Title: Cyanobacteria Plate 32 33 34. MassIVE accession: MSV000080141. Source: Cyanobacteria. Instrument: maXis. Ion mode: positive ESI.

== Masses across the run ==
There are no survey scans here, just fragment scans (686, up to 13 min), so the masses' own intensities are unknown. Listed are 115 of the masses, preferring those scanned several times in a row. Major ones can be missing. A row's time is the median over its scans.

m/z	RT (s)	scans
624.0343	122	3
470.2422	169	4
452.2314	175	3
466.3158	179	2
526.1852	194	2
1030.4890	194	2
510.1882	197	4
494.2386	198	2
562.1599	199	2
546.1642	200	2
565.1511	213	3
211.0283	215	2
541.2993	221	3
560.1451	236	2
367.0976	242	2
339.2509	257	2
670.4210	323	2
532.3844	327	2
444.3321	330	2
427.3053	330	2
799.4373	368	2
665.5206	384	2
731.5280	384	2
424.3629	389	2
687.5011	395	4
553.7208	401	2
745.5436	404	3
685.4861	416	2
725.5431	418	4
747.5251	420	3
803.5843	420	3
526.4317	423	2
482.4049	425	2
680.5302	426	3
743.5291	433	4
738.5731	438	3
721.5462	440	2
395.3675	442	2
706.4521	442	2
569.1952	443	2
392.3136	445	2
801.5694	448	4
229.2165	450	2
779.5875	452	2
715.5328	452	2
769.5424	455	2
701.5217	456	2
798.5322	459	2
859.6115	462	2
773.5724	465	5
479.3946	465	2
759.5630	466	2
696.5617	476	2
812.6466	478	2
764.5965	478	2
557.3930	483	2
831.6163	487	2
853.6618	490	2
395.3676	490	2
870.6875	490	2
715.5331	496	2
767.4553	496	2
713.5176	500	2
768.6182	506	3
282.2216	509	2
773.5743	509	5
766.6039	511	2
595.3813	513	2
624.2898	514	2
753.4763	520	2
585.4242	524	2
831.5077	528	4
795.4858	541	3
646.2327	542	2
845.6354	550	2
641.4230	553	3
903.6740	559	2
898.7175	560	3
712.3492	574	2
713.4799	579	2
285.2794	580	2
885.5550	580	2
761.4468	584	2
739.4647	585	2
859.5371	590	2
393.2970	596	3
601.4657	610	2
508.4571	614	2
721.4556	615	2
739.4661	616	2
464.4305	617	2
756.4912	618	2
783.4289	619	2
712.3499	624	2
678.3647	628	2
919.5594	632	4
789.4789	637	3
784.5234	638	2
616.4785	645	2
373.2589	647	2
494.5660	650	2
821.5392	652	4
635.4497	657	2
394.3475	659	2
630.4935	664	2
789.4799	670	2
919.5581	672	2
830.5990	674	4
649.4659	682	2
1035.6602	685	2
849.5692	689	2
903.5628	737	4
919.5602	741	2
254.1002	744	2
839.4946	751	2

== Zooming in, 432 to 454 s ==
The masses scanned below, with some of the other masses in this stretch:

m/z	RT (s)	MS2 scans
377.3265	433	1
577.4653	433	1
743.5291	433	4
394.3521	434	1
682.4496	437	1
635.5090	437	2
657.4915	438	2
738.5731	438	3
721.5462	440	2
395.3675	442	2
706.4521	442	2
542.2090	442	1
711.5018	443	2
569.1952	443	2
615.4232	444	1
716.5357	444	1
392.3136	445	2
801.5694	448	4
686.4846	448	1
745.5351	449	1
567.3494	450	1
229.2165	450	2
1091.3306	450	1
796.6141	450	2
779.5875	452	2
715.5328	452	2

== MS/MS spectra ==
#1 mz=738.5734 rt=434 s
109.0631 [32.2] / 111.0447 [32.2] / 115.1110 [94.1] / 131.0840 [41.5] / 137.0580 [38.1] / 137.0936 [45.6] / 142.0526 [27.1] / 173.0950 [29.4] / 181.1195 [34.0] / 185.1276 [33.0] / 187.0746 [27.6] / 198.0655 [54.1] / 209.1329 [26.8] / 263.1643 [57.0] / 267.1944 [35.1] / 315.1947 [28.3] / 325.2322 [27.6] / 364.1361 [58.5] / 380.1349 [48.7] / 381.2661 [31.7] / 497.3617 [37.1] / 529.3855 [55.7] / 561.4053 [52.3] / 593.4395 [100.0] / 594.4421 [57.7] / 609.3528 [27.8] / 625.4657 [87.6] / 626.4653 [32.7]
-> Small ions: 111.0447 C6H7O2+.

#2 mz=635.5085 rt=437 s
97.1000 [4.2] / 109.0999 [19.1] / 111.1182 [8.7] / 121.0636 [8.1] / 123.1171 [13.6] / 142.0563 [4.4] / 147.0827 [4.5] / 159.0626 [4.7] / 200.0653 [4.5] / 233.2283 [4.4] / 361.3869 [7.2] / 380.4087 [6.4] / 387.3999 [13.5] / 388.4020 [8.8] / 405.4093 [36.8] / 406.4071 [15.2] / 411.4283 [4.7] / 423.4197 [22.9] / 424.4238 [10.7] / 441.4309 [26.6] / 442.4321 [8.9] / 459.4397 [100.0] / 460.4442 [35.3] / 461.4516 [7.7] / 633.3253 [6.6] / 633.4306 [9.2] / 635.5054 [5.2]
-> Ion C35H71O9+, likely [M+H]+ of C35H70O9; structure open.
Annotated peaks: 97.1000 = C7H13+; 121.0636 = C8H9O+; 123.1171 = C9H15+; 423.4197 = C28H55O2+; 441.4309 = C28H57O3+; 459.4397 = C28H59O4+; 635.5054 = C35H71O9+ (precursor)

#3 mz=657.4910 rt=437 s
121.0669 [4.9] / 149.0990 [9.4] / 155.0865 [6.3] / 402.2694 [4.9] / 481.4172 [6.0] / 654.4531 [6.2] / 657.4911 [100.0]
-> Appears at about the same time as scan 2, and the two masses fit one molecule, C35H70O9, as [M+H]+ there and [M+Na]+ here. The ion is then C35H70NaO9+.

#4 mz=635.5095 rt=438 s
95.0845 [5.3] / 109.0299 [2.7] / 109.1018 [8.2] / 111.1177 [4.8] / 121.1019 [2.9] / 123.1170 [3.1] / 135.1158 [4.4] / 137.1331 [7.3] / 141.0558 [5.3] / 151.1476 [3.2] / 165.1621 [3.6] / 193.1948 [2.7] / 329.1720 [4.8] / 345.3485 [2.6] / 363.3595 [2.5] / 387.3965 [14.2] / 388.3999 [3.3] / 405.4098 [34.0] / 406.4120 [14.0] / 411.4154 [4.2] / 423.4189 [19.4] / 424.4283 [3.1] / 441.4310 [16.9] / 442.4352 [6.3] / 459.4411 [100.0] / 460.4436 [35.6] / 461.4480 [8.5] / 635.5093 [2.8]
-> Ion C35H71O9+, likely [M+H]+ of C35H70O9; structure open.
Annotated peaks: 95.0845 = C7H11+; 109.1018 = C8H13+; 111.1177 = C8H15+; 135.1158 = C10H15+; 137.1331 = C10H17+; 423.4189 = C28H55O2+; 441.4310 = C28H57O3+; 459.4411 = C28H59O4+; 635.5093 = C35H71O9+ (precursor)

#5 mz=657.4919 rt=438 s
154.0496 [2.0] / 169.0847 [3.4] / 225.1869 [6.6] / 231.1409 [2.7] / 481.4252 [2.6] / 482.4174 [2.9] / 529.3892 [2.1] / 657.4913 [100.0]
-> Comes out with scan 2, and together they fit one molecule, C35H70O9, as [M+H]+ there and [M+Na]+ here. That would make the ion C35H70NaO9+.

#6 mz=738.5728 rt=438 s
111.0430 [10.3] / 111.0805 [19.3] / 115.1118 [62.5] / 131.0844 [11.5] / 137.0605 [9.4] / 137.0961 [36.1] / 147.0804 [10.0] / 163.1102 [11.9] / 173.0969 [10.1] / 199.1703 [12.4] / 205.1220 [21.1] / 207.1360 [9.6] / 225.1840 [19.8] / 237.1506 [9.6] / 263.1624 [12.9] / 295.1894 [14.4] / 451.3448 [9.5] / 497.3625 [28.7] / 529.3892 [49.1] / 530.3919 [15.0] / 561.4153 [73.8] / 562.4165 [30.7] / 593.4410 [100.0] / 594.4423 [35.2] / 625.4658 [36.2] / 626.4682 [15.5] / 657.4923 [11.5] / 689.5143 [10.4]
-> Small ions: 137.0605 C8H9O2+.

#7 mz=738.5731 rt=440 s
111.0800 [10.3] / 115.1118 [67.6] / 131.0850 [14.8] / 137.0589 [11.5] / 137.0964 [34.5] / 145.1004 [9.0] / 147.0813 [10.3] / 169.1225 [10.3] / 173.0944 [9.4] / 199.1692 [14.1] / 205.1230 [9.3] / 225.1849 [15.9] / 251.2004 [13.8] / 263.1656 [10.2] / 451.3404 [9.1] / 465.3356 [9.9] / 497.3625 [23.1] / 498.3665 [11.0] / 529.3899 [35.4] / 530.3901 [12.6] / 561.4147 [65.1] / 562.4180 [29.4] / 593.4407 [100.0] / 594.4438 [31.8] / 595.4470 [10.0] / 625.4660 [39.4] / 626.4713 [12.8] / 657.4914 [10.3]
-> Small ions: 145.1004 C11H13+, 137.0964 C9H13O+, 131.0850 C10H11+.

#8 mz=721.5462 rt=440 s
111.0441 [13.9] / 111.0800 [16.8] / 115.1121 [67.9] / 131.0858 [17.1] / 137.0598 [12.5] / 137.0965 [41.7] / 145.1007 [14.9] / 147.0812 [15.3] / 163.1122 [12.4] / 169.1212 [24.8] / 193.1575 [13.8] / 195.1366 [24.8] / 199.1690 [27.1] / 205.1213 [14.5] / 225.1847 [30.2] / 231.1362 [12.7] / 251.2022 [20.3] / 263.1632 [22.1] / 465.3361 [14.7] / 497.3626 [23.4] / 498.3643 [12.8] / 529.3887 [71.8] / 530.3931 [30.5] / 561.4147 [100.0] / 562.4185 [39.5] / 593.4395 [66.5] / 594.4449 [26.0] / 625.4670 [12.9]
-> Small ions: 163.1122 C11H15O+, 145.1007 C11H13+, 137.0965 C9H13O+, 131.0858 C10H11+, 115.1121 C7H15O+.

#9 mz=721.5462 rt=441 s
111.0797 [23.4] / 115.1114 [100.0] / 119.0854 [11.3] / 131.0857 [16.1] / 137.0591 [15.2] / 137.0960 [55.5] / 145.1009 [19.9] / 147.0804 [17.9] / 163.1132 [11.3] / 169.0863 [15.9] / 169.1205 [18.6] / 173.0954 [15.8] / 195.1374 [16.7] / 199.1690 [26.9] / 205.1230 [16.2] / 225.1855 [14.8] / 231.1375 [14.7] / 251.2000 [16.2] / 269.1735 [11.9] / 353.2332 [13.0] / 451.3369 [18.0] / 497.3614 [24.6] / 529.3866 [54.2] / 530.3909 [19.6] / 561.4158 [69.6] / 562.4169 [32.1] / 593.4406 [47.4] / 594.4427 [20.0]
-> Small ions: 145.1009 C11H13+, 131.0857 C10H11+, 119.0854 C9H11+.

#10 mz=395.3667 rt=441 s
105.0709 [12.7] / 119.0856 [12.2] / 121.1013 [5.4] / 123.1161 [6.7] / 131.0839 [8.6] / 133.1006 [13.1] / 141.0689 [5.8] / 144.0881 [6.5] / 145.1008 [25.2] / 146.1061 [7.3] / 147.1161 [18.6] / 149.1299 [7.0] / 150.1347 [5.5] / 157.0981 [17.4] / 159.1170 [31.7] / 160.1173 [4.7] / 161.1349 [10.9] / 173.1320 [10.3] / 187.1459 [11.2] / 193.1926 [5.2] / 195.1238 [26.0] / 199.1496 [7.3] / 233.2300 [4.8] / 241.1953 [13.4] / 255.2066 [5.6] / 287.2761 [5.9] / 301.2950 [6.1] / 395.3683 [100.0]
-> Composition C29H47+; not identified further.

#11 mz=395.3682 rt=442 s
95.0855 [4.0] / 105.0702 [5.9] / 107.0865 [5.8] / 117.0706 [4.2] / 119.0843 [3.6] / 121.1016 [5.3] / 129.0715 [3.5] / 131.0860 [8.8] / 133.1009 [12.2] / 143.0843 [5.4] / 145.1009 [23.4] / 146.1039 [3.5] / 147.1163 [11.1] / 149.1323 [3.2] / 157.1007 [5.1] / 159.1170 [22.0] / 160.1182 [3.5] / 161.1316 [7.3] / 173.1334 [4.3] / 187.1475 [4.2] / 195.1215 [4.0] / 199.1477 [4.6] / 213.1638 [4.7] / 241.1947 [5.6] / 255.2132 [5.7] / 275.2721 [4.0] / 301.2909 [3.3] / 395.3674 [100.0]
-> Tentative composition C29H47+. Class: Steroids and steroid derivatives.
Annotated peaks: 95.0855 = C7H11+; 105.0702 = C8H9+; 107.0865 = C8H11+; 117.0706 = C9H9+; 121.1016 = C9H13+; 131.0860 = C10H11+; 133.1009 = C10H13+; 143.0843 = C11H11+; 145.1009 = C11H13+; 147.1163 = C11H15+; 149.1323 = C11H17+; 157.1007 = C12H13+; 159.1170 = C12H15+; 161.1316 = C12H17+; 173.1334 = C13H17+; 187.1475 = C14H19+; 199.1477 = C15H19+; 213.1638 = C16H21+; 241.1947 = C18H25+; 275.2721 = C20H35+; 395.3674 = C29H47+ (precursor)
Possible structures (probability): 0.19 Ikshusterol, CCC(CCC(C)C1CCC2C3C(O)C=C4CC(O)CCC4(C)C3CCC12C)C(C)C as [M+H-2H2O]+; 0.04 Stigmast-4-ene-3,6-diol, CCC(CCC(C)C1CCC2C3CC(O)C4=CC(O)CCC4(C)C3CCC12C)C(C)C as [M+H-2H2O]+; 0.04 CCC(CCC(C)C1CCC2C3C=CC4=CC=CCC4(C)C3CCC12C)C(C)C as [M+H]+; 0.73 other

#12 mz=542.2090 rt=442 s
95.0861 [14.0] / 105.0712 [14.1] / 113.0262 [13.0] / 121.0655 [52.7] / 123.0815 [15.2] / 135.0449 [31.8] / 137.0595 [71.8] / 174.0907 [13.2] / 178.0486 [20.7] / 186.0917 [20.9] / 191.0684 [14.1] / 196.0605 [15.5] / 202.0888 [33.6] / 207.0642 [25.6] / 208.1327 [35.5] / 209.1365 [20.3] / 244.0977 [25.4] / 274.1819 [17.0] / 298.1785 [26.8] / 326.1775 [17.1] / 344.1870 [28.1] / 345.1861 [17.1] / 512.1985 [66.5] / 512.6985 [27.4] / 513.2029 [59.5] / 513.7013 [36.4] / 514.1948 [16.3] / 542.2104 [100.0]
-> Neutral losses: CH2O to 512.1985. Small ions: 121.0655 C8H9O+, 95.0861 C7H11+.

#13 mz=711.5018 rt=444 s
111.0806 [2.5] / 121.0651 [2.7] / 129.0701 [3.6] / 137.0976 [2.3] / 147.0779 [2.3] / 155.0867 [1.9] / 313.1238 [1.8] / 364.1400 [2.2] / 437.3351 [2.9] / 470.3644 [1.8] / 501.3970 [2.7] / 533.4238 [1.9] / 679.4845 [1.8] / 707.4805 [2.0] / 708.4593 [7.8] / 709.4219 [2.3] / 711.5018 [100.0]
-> Small ions: 129.0701 C10H9+, 121.0651 C8H9O+.

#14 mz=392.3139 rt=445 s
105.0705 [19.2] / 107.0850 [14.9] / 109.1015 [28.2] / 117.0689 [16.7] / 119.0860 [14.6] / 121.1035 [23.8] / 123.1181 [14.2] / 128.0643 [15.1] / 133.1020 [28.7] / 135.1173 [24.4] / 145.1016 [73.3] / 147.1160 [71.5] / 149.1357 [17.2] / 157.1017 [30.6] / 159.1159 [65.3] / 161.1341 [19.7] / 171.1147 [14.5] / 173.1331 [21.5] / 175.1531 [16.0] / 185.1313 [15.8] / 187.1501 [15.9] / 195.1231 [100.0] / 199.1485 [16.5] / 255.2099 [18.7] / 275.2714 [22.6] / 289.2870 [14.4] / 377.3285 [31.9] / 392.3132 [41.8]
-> Tentative composition C24H42NO3+. A better scan would help confirm this.
Annotated peaks: 105.0705 = C8H9+; 107.0850 = C8H11+; 109.1015 = C8H13+; 117.0689 = C9H9+; 119.0860 = C9H11+; 133.1020 = C10H13+; 135.1173 = C10H15+; 145.1016 = C11H13+; 147.1160 = C11H15+; 157.1017 = C12H13+; 159.1159 = C12H15+; 173.1331 = C13H17+; 185.1313 = C14H17+; 199.1485 = C15H19+; 275.2714 = C20H35+; 289.2870 = C21H37+; 392.3132 = C24H42NO3+ (precursor)

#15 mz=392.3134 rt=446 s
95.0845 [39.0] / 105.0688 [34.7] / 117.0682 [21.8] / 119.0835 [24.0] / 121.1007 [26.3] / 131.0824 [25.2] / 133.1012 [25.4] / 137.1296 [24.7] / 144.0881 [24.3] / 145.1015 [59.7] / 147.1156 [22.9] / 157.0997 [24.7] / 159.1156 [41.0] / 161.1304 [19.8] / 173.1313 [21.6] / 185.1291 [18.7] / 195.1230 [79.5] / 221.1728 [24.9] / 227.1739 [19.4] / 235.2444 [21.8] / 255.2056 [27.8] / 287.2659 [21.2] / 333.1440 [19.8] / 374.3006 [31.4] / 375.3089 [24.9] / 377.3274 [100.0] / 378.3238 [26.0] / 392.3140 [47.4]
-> Tentative composition C24H42NO3+. A better scan would help confirm this. Some main peaks are unassigned, so the spectrum may be mixed.

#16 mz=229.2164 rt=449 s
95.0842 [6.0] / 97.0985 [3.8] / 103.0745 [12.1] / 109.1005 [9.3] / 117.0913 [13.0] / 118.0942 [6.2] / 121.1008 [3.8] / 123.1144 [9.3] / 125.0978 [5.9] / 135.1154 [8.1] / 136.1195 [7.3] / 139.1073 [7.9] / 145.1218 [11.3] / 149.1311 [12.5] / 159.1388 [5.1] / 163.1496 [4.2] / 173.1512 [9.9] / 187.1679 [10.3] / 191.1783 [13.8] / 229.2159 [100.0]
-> Composition C14H29O2+; not identified further. A better scan would help confirm this.

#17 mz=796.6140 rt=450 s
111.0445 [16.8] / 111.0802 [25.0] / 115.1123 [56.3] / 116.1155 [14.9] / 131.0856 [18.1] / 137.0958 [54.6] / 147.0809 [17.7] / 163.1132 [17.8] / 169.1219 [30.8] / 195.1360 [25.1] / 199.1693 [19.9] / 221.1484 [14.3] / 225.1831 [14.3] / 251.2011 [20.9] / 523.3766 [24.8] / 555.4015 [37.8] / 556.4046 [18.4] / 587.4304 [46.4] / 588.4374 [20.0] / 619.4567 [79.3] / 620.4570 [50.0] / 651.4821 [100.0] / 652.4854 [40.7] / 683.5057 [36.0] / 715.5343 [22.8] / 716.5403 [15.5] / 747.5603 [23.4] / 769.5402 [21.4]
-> Small ions: 131.0856 C10H11+, 115.1123 C7H15O+, 111.0445 C6H7O2+.

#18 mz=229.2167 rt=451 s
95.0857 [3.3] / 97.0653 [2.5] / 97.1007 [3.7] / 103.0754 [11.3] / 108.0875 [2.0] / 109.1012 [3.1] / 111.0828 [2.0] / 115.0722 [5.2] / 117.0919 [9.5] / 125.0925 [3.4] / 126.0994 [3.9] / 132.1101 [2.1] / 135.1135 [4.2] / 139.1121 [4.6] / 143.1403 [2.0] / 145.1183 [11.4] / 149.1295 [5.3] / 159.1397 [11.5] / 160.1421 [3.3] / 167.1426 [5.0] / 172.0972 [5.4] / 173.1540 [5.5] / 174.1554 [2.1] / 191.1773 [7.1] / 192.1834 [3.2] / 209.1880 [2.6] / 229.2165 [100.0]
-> Composition C14H29O2+; not identified further. A better scan would help confirm this.

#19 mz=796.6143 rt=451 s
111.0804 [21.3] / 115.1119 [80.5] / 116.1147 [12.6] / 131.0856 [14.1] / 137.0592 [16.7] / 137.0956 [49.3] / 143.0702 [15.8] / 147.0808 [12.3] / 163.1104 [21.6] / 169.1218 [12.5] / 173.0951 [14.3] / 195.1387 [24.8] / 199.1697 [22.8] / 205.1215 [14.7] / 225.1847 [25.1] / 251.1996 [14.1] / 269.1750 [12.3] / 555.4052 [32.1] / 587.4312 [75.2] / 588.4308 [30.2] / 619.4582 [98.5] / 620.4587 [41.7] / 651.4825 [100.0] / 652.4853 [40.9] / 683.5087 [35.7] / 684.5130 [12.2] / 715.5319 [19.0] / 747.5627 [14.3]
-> Small ions: 131.0856 C10H11+.

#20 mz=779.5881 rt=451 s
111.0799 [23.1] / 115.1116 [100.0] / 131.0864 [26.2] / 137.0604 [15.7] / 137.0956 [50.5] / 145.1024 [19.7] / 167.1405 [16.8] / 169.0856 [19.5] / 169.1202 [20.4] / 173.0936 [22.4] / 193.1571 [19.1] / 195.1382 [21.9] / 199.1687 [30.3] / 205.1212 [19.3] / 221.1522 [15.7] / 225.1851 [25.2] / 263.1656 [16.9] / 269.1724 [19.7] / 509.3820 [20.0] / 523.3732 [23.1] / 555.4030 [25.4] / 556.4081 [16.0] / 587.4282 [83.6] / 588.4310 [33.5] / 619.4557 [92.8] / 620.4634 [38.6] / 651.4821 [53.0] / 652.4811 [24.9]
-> Small ions: 131.0864 C10H11+.

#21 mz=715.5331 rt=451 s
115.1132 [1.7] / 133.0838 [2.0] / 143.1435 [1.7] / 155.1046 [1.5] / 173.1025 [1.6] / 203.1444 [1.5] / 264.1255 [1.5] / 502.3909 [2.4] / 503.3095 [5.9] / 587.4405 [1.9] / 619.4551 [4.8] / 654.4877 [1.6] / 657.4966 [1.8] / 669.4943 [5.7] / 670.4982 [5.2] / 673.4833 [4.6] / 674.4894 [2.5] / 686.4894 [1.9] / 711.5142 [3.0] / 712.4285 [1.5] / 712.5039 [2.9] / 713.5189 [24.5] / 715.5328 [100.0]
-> Neutral losses: C3H6 to 673.4833. Small ions: 173.1025 C6H13N4O2+, 143.1435 C9H19O+.

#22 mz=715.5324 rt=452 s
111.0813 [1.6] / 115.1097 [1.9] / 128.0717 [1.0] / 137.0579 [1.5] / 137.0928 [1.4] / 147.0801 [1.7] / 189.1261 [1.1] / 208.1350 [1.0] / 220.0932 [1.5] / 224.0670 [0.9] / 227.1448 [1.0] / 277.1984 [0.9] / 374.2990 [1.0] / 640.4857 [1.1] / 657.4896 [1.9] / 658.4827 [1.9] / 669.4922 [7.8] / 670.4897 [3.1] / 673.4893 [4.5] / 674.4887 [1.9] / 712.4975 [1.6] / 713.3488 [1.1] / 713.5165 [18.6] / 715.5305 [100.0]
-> Neutral losses: C2H6O to 669.4922. Small ions: 111.0813 C7H11O+.

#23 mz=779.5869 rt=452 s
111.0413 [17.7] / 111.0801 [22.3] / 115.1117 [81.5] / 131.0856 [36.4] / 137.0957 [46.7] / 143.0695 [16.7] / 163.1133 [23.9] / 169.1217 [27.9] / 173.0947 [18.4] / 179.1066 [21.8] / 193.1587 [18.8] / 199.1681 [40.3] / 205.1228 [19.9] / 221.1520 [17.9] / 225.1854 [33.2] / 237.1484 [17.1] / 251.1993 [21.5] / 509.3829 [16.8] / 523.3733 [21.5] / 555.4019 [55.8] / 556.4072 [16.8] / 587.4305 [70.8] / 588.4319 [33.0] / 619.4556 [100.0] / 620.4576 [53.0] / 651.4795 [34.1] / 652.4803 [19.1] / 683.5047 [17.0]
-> Small ions: 131.0856 C10H11+.

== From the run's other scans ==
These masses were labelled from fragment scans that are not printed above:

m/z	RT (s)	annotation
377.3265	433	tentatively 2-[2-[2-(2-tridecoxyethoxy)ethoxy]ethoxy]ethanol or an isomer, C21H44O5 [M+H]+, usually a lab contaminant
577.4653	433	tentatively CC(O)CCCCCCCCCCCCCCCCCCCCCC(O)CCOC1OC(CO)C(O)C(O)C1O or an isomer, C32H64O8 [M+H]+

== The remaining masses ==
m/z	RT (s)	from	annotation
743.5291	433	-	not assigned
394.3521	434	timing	probably [M+NH4]+ of the molecule that gives 377.3265 (C21H44O5), usually a lab contaminant
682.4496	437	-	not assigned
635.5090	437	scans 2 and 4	probably C35H70O9 [M+H]+
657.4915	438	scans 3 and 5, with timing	probably [M+Na]+ of the molecule that gives 635.5090 (C35H70O9)
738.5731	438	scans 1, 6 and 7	not assigned
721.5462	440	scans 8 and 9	not assigned
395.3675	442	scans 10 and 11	probably C29H47+
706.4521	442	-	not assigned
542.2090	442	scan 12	not assigned
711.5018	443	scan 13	not assigned
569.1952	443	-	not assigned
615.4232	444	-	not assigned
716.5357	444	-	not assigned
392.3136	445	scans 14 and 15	tentatively C24H42NO3+
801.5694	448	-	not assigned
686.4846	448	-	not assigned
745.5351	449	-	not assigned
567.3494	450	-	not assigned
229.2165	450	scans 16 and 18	probably C14H29O2+
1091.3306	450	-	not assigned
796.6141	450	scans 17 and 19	not assigned
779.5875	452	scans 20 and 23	not assigned
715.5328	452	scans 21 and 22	not assigned

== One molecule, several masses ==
- At 433 s, 2 masses probably come from one molecule, tentatively 2-[2-[2-(2-tridecoxyethoxy)ethoxy]ethoxy]ethanol or an isomer (C21H44O5), usually a lab contaminant: 377.3265 [M+H]+ and 394.3521 [M+NH4]+.
- At 437 s, 2 masses probably come from one molecule, C35H70O9: 635.5090 [M+H]+ and 657.4915 [M+Na]+.